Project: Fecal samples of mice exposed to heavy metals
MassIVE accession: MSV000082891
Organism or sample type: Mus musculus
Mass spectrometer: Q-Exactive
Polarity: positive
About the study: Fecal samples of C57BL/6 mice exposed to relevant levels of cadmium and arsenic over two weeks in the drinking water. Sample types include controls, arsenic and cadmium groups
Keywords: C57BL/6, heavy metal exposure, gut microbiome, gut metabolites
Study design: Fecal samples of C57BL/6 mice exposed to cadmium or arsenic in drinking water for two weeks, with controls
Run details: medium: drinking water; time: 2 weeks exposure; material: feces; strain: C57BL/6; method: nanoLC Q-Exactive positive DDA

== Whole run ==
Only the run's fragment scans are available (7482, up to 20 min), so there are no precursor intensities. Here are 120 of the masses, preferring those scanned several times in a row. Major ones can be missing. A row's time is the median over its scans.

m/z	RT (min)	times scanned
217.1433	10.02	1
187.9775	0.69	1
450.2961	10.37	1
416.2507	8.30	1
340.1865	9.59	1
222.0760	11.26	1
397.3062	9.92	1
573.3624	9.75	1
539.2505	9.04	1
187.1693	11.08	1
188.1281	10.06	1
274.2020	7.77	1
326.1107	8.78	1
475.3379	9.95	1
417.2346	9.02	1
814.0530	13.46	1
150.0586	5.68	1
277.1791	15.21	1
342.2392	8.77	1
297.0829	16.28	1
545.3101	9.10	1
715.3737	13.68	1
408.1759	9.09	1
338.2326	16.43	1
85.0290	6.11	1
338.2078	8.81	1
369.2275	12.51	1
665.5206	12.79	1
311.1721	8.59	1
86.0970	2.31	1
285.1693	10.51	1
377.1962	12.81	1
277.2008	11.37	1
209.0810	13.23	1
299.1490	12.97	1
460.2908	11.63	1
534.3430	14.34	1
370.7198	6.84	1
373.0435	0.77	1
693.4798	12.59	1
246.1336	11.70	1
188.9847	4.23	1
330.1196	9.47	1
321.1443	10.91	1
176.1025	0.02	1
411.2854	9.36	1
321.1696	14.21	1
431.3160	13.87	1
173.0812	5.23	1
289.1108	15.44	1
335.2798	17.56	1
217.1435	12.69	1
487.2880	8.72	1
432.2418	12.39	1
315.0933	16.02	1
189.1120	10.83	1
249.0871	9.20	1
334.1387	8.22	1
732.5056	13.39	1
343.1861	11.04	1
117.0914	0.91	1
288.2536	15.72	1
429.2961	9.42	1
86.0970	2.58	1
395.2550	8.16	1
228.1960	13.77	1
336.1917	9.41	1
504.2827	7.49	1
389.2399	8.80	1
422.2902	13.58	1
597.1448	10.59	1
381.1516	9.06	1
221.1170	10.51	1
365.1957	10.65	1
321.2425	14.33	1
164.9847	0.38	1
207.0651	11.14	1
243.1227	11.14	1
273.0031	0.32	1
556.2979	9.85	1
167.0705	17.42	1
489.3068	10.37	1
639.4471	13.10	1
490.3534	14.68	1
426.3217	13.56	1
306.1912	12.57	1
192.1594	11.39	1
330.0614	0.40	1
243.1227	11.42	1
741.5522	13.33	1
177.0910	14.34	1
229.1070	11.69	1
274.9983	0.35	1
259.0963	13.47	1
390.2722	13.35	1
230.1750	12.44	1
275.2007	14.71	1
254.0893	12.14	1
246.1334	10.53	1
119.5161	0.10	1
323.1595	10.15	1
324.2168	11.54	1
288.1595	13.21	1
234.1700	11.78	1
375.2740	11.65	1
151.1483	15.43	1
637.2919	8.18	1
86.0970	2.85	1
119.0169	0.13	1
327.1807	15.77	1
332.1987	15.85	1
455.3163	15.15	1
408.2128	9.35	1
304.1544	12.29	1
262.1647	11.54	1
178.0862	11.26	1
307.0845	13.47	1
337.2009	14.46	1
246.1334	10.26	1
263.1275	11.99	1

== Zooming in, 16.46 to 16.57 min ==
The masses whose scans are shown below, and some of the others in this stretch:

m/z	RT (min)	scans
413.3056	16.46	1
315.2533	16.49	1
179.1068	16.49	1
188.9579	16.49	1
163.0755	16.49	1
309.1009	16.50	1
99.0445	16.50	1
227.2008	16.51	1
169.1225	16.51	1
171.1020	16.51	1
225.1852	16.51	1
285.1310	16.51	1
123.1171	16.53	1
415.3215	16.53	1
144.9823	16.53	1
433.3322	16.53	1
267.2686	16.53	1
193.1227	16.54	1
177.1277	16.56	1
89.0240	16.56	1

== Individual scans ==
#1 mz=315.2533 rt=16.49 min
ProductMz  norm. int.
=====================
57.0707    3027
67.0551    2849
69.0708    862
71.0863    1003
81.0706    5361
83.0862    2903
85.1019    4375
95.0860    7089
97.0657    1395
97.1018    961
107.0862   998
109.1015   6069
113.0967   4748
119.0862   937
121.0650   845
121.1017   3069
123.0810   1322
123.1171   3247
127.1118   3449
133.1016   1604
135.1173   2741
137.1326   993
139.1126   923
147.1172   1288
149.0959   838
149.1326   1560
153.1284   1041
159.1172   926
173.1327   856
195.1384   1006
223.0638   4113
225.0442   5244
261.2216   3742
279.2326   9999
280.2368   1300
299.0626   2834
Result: The ion is C18H35O4+. Another ion of the same compound would help confirm this.
Annotated peaks:
279.2326: C18H31O2+ (2 H2O lost)
261.2216: C18H29O+ (3 H2O lost)
173.1327: C13H17+
159.1172: C12H15+
153.1284: C10H17O+
149.1326: C11H17+
149.0959: C10H13O+
147.1172: C11H15+
139.1126: C9H15O+
137.1326: C10H17+
135.1173: C10H15+
133.1016: C10H13+
127.1118: C8H15O+
123.1171: C9H15+
123.0810: C8H11O+
121.1017: C9H13+
121.0650: C8H9O+
119.0862: C9H11+
113.0967: C7H13O+
109.1015: C8H13+
107.0862: C8H11+
97.1018: C7H13+
97.0657: C6H9O+
95.0860: C7H11+
85.1019: C6H13+
83.0862: C6H11+
81.0706: C6H9+
71.0863: C5H11+
69.0708: C5H9+
67.0551: C5H7+
57.0707: C4H9+

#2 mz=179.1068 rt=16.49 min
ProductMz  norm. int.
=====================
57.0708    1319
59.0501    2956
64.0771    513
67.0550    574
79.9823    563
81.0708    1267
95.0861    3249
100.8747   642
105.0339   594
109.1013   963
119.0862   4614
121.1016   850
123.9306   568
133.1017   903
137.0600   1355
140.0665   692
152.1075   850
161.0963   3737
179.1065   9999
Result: The ion is C11H15O2+.
Annotated peaks:
179.1065: C11H15O2+ precursor
161.0963: C11H13O+ (H2O lost)
137.0600: C8H9O2+ (C3H6 lost)
133.1017: C10H13+ (CH2O2 lost)
121.1016: C9H13+ (C2H2O2 lost)
119.0862: C9H11+ (C2H4O2 lost)
109.1013: C8H13+ (C3H2O2 lost)
105.0339: C7H5O+ (C4H10O lost)
95.0861: C7H11+ (C4H4O2 lost)
81.0708: C6H9+ (C5H6O2 lost)
67.0550: C5H7+
59.0501: C3H7O+
57.0708: C4H9+

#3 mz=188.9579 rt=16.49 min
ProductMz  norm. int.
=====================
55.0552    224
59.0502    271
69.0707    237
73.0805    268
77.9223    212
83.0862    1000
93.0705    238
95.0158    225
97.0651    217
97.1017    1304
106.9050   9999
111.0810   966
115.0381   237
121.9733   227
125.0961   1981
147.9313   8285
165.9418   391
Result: Reads as inorganic or metal-containing ion.

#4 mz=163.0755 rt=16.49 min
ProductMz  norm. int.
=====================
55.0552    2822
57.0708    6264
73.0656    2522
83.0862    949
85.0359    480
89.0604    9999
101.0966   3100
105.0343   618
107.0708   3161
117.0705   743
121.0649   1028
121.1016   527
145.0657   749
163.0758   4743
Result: The ion is C10H11O2+.

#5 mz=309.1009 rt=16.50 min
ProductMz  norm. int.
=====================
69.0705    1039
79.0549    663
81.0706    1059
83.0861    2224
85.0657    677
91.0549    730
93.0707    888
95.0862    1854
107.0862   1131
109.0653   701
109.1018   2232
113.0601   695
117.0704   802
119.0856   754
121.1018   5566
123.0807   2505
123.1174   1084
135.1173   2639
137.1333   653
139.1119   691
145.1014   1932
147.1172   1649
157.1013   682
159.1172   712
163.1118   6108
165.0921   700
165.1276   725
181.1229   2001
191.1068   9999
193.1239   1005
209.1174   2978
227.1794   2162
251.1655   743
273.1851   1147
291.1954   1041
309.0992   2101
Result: Small ions: 159.1172 C12H15+, 157.1013 C12H13+, 147.1172 C11H15+, 145.1014 C11H13+, 137.1333 C10H17+, 135.1173 C10H15+, 123.1174 C9H15+, 121.1018 C9H13+, 119.0856 C9H11+, 117.0704 C9H9+, 109.1018 C8H13+, 107.0862 C8H11+, 95.0862 C7H11+, 93.0707 C7H9+, 91.0549 C7H7+, 85.0657 C5H9O+, 83.0861 C6H11+, 81.0706 C6H9+, 79.0549 C6H7+, 69.0705 C5H9+.

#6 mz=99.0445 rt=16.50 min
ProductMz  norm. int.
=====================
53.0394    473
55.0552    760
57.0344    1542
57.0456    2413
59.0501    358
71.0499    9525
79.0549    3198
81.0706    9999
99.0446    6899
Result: The ion is C5H7O2+. This scan alone may not settle the call.

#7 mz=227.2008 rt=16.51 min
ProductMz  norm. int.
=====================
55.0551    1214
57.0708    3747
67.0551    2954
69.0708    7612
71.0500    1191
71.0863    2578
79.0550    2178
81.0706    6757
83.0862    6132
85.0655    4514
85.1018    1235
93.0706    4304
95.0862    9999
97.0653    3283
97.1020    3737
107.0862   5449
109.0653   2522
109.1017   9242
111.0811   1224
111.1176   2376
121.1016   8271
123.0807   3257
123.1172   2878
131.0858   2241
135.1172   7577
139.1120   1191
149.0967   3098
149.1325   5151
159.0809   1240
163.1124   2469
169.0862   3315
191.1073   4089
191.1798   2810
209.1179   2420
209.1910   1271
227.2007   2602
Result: Likely formula C14H26O2 ([M+H]+, ion C14H27O2+).
Annotated peaks:
227.2007: C14H27O2+ precursor
209.1910: C14H25O+ (H2O lost)
191.1798: C14H23+ (2 H2O lost)
149.1325: C11H17+
139.1120: C9H15O+ (C5H12O lost)
123.1172: C9H15+
123.0807: C8H11O+
121.1016: C9H13+
111.1176: C8H15+
111.0811: C7H11O+
109.1017: C8H13+
109.0653: C7H9O+
107.0862: C8H11+
97.1020: C7H13+
97.0653: C6H9O+
95.0862: C7H11+
93.0706: C7H9+
85.1018: C6H13+
85.0655: C5H9O+
83.0862: C6H11+
81.0706: C6H9+
79.0550: C6H7+
71.0863: C5H11+
71.0500: C4H7O+
69.0708: C5H9+
67.0551: C5H7+
57.0708: C4H9+
55.0551: C4H7+

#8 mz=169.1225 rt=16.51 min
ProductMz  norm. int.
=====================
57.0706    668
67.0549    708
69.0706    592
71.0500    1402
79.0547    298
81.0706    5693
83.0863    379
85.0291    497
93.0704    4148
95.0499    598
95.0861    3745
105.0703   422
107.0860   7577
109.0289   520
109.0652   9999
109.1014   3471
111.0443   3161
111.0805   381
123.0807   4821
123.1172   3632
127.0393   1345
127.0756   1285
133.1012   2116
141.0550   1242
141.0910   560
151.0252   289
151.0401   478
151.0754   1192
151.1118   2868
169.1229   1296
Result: Likely formula C10H16O2 ([M+H]+, ion C10H17O2+).
Annotated peaks:
169.1229: C10H17O2+ precursor
151.1118: C10H15O+ (H2O lost)
141.0910: C8H13O2+ (C2H4 lost)
133.1012: C10H13+ (2 H2O lost)
127.0756: C7H11O2+ (C3H6 lost)
123.1172: C9H15+ (CH2O2 lost)
123.0807: C8H11O+ (C2H6O lost)
111.0443: C6H7O2+ (C4H10 lost)
109.1014: C8H13+ (C2H4O2 lost)
109.0652: C7H9O+ (C3H8O lost)
107.0860: C8H11+ (C2H6O2 lost)
105.0703: C8H9+
95.0861: C7H11+ (C3H6O2 lost)
95.0499: C6H7O+ (C4H10O lost)
93.0704: C7H9+ (C3H8O2 lost)
85.0291: C4H5O2+ (C6H12 lost)
81.0706: C6H9+ (C4H8O2 lost)
71.0500: C4H7O+ (C6H10O lost)
69.0706: C5H9+
67.0549: C5H7+
57.0706: C4H9+
Candidates for C10H16O2 [M+H]+, with the chance of each:
11% diosphenol, CC1=C(O)C(=O)C(C(C)C)CC1
5% Geranic acid, CC(C)=CCCC(C)=CC(=O)O
4% Massoia lactone, CCCCCC1CC=CC(=O)O1
80% other

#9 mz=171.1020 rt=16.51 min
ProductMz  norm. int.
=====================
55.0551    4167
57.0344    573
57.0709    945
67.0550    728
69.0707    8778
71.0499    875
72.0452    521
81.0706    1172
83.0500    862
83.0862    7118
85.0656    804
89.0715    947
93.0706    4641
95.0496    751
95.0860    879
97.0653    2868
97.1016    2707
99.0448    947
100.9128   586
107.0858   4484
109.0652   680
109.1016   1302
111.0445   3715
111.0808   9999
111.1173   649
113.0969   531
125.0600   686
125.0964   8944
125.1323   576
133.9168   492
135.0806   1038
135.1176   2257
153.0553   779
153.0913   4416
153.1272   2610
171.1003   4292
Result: Likely formula C9H14O3 ([M+H]+, ion C9H15O3+).
Annotated peaks:
171.1003: C9H15O3+ precursor
153.0913: C9H13O2+ (H2O lost)
135.0806: C9H11O+ (2 H2O lost)
125.0964: C8H13O+ (CH2O2 lost)
125.0600: C7H9O2+ (C2H6O lost)
113.0969: C7H13O+ (C2H2O2 lost)
111.0808: C7H11O+ (C2H4O2 lost)
111.0445: C6H7O2+ (C3H8O lost)
109.1016: C8H13+ (CH2O3 lost)
109.0652: C7H9O+ (C2H6O2 lost)
107.0858: C8H11+ (CH2O2 + H2O lost)
99.0448: C5H7O2+ (C4H8O lost)
97.1016: C7H13+ (C2H2O3 lost)
97.0653: C6H9O+ (C3H6O2 lost)
95.0860: C7H11+ (C2H4O3 lost)
95.0496: C6H7O+ (C3H8O2 lost)
93.0706: C7H9+ (C2H6O3 lost)
85.0656: C5H9O+ (C4H6O2 lost)
83.0862: C6H11+ (C3H4O3 lost)
83.0500: C5H7O+ (C4H8O2 lost)
81.0706: C6H9+ (C3H6O3 lost)
71.0499: C4H7O+
69.0707: C5H9+
67.0550: C5H7+
57.0709: C4H9+
57.0344: C3H5O+
55.0551: C4H7+
Candidates for C9H14O3 [M+H]+, with the chance of each:
18% 4-hydroxybut-2-enyl 2-methylbut-2-enoate, CC=C(C)C(=O)OCC=CCO
4% [(Z)-hex-2-enyl] 2-oxopropanoate, CCCC=CCOC(=O)C(C)=O
78% other

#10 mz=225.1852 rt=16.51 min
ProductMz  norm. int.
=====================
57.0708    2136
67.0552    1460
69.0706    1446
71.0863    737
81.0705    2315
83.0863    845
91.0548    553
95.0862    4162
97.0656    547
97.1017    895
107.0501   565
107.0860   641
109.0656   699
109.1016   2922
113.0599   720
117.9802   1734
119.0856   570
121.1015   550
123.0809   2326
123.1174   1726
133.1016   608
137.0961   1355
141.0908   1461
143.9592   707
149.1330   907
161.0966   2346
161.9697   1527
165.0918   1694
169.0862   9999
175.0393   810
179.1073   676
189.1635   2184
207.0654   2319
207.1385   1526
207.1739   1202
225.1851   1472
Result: The ion is C14H25O2+.
Annotated peaks:
225.1851: C14H25O2+ precursor
189.1635: C14H21+ (2 H2O lost)
149.1330: C11H17+ (C3H8O2 lost)
141.0908: C8H13O2+ (C6H12 lost)
137.0961: C9H13O+ (C5H12O lost)
123.1174: C9H15+
123.0809: C8H11O+
121.1015: C9H13+
119.0856: C9H11+
113.0599: C6H9O2+
109.1016: C8H13+
109.0656: C7H9O+
107.0860: C8H11+
107.0501: C7H7O+
97.1017: C7H13+
97.0656: C6H9O+
95.0862: C7H11+
91.0548: C7H7+
83.0863: C6H11+
81.0705: C6H9+
71.0863: C5H11+
69.0706: C5H9+
67.0552: C5H7+
57.0708: C4H9+

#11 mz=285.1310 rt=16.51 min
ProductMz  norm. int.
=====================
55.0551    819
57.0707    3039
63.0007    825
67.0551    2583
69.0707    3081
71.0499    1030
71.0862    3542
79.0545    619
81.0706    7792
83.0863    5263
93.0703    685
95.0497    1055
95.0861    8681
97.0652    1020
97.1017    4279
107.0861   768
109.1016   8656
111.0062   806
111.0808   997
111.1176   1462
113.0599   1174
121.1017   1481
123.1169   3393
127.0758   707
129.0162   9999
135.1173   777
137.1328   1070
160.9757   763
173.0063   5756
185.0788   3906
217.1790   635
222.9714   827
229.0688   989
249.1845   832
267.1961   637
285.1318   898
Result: Likely formula C12H22O6 ([M+Na]+, ion C12H22NaO6+).
Annotated peaks:
285.1318: C12H22NaO6+ precursor
229.0688: C8H14NaO6+ (C4H8 lost)
185.0788: C7H14NaO4+
173.0063: C4H6NaO6+
137.1328: C10H17+
135.1173: C10H15+
129.0162: C3H6NaO4+
127.0758: C7H11O2+
123.1169: C9H15+
121.1017: C9H13+
113.0599: C6H9O2+
111.1176: C8H15+
111.0808: C7H11O+
111.0062: C3H4NaO3+
109.1016: C8H13+
107.0861: C8H11+
97.1017: C7H13+
97.0652: C6H9O+
95.0861: C7H11+
95.0497: C6H7O+
93.0703: C7H9+
83.0863: C6H11+
81.0706: C6H9+
79.0545: C6H7+
71.0862: C5H11+
71.0499: C4H7O+
69.0707: C5H9+
67.0551: C5H7+
57.0707: C4H9+
55.0551: C4H7+

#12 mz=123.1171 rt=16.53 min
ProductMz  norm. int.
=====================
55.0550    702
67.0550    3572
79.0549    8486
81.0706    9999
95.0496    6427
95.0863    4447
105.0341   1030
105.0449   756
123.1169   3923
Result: The ion is C9H15+.
Annotated peaks:
123.1169: C9H15+ precursor
95.0863: C7H11+ (C2H4 lost)
81.0706: C6H9+ (C3H6 lost)
79.0549: C6H7+ (C3H8 lost)
67.0550: C5H7+ (C4H8 lost)
55.0550: C4H7+ (C5H8 lost)

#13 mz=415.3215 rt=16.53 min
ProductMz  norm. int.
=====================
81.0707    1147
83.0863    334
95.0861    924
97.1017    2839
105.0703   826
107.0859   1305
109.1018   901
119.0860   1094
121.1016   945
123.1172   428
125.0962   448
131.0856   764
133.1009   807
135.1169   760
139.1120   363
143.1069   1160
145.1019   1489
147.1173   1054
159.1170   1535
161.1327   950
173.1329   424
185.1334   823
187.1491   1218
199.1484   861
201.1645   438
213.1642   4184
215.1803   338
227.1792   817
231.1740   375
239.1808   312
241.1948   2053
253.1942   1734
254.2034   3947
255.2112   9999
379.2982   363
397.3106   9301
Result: The ion is C27H43O3+.
Annotated peaks:
397.3106: C27H41O2+ (H2O lost)
255.2112: C19H27+
254.2034: C19H26+•
241.1948: C18H25+
227.1792: C17H23+
213.1642: C16H21+
201.1645: C15H21+
199.1484: C15H19+
187.1491: C14H19+
185.1334: C14H17+
173.1329: C13H17+
161.1327: C12H17+
159.1170: C12H15+
147.1173: C11H15+
145.1019: C11H13+
143.1069: C8H15O2+
135.1169: C10H15+
133.1009: C10H13+
131.0856: C10H11+
125.0962: C8H13O+
123.1172: C9H15+
121.1016: C9H13+
119.0860: C9H11+
109.1018: C8H13+
107.0859: C8H11+
105.0703: C8H9+
97.1017: C7H13+
95.0861: C7H11+
81.0707: C6H9+

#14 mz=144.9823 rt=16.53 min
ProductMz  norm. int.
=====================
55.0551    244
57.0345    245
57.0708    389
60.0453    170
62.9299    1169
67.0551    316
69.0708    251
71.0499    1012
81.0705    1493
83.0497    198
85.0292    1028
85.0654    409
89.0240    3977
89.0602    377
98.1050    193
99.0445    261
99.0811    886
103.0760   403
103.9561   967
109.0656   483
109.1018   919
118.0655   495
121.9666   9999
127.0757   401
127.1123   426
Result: Not annotated.

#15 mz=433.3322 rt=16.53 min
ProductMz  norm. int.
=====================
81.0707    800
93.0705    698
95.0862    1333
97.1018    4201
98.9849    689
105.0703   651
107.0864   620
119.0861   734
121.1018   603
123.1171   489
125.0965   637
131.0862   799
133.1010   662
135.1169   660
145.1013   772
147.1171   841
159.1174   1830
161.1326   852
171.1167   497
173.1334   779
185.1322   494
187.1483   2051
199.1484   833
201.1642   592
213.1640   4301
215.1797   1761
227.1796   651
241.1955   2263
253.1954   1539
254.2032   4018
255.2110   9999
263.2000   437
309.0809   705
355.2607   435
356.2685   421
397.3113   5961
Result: The ion is C27H45O4+. Class: Steroids and steroid derivatives.
Annotated peaks:
397.3113: C27H41O2+ (2 H2O lost)
255.2110: C19H27+
254.2032: C19H26+•
241.1955: C18H25+
227.1796: C17H23+
215.1797: C16H23+
213.1640: C16H21+
201.1642: C15H21+
199.1484: C15H19+
187.1483: C14H19+
185.1322: C14H17+
173.1334: C13H17+
171.1167: C13H15+
161.1326: C12H17+
159.1174: C12H15+
147.1171: C11H15+
145.1013: C11H13+
135.1169: C10H15+
133.1010: C10H13+
131.0862: C10H11+
125.0965: C8H13O+
123.1171: C9H15+
121.1018: C9H13+
119.0861: C9H11+
107.0864: C8H11+
105.0703: C8H9+
97.1018: C7H13+
95.0862: C7H11+
93.0705: C7H9+
81.0707: C6H9+
Candidates, with the chance of each:
31% CC(CCCC(C)C1C(O)CC2C3C(O)CC4CC(O)CCC4(C)C3CCC21C)C(=O)O as [M+H-H2O]+
5% 3beta,4beta-dihydroxycholest-5-en-26-oate, CC(CCCC(C)C1CCC2C3CC=C4C(O)C(O)CCC4(C)C3CCC12C)C(=O)O as [M+H]+
3% CC(CCCC(C)C1CC(O)C2C3C(O)CC4CC(O)CCC4(C)C3CCC12C)C(=O)O as [M+H-H2O]+
61% other

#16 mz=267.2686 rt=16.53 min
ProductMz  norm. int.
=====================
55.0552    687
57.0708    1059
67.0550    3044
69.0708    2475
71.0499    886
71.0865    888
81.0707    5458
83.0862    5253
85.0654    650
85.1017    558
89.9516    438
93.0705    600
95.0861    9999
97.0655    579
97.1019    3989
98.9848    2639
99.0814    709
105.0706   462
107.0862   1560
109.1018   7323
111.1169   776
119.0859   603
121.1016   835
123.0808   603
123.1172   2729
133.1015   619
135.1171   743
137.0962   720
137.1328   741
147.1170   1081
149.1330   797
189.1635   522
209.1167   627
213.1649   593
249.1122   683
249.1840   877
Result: Tentatively the lipid FOH 18:2 (C18H34O, [M+H]+).
Annotated peaks:
137.1328: C10H17+
135.1171: C10H15+
123.1172: C9H15+
121.1016: C9H13+
111.1169: C8H15+
109.1018: C8H13+
107.0862: C8H11+
99.0814: C6H11O+
97.1019: C7H13+
97.0655: C6H9O+
95.0861: C7H11+
93.0705: C7H9+
85.1017: C6H13+
85.0654: C5H9O+
83.0862: C6H11+
81.0707: C6H9+
71.0865: C5H11+
71.0499: C4H7O+
69.0708: C5H9+
67.0550: C5H7+
57.0708: C4H9+
55.0552: C4H7+

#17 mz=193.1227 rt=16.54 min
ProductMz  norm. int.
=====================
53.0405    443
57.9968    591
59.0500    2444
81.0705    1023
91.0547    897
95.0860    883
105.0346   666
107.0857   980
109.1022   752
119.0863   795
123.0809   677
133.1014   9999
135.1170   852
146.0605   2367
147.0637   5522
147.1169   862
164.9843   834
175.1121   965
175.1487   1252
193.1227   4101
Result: Likely formula C12H16O2 ([M+H]+, ion C12H17O2+).
Annotated peaks:
193.1227: C12H17O2+ precursor
175.1121: C12H15O+ (H2O lost)
147.1169: C11H15+ (CH2O2 lost)
135.1170: C10H15+ (C2H2O2 lost)
133.1014: C10H13+ (C2H4O2 lost)
123.0809: C8H11O+ (C4H6O lost)
119.0863: C9H11+ (C3H6O2 lost)
109.1022: C8H13+ (C4H4O2 lost)
107.0857: C8H11+ (C4H6O2 lost)
105.0346: C7H5O+ (C5H12O lost)
95.0860: C7H11+ (C5H6O2 lost)
91.0547: C7H7+
81.0705: C6H9+
59.0500: C3H7O+

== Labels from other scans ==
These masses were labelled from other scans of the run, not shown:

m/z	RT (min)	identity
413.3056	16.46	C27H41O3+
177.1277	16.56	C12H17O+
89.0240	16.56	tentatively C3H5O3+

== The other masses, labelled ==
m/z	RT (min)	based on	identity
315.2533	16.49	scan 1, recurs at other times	probably C18H35O4+ (perhaps background, or a peak's tail)
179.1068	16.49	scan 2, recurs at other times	C11H15O2+ (perhaps background, or a peak's tail)
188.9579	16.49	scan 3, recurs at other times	probably an inorganic or metal-containing ion (perhaps background, or a peak's tail)
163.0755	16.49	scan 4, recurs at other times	probably C10H11O2+ (perhaps background, or a peak's tail)
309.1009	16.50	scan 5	no label
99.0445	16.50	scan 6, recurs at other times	probably C5H7O2+ (perhaps background, or a peak's tail)
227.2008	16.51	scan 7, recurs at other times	probably C14H26O2 [M+H]+ (perhaps background, or a peak's tail)
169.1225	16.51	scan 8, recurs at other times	probably C10H16O2 [M+H]+ (perhaps background, or a peak's tail)
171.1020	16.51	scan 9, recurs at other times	probably C9H14O3 [M+H]+ (perhaps background, or a peak's tail)
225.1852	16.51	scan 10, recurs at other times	C14H25O2+ (perhaps background, or a peak's tail)
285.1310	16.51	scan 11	probably C12H22O6 [M+Na]+
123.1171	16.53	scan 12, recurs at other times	C9H15+ (perhaps background, or a peak's tail)
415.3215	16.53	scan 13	C27H43O3+
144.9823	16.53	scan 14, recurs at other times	no label (perhaps background, or a peak's tail)
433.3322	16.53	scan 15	C27H45O4+
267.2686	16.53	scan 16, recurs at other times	tentatively FOH 18:2, C18H34O [M+H]+ (perhaps background, or a peak's tail)
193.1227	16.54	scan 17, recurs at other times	probably C12H16O2 [M+H]+ (perhaps background, or a peak's tail)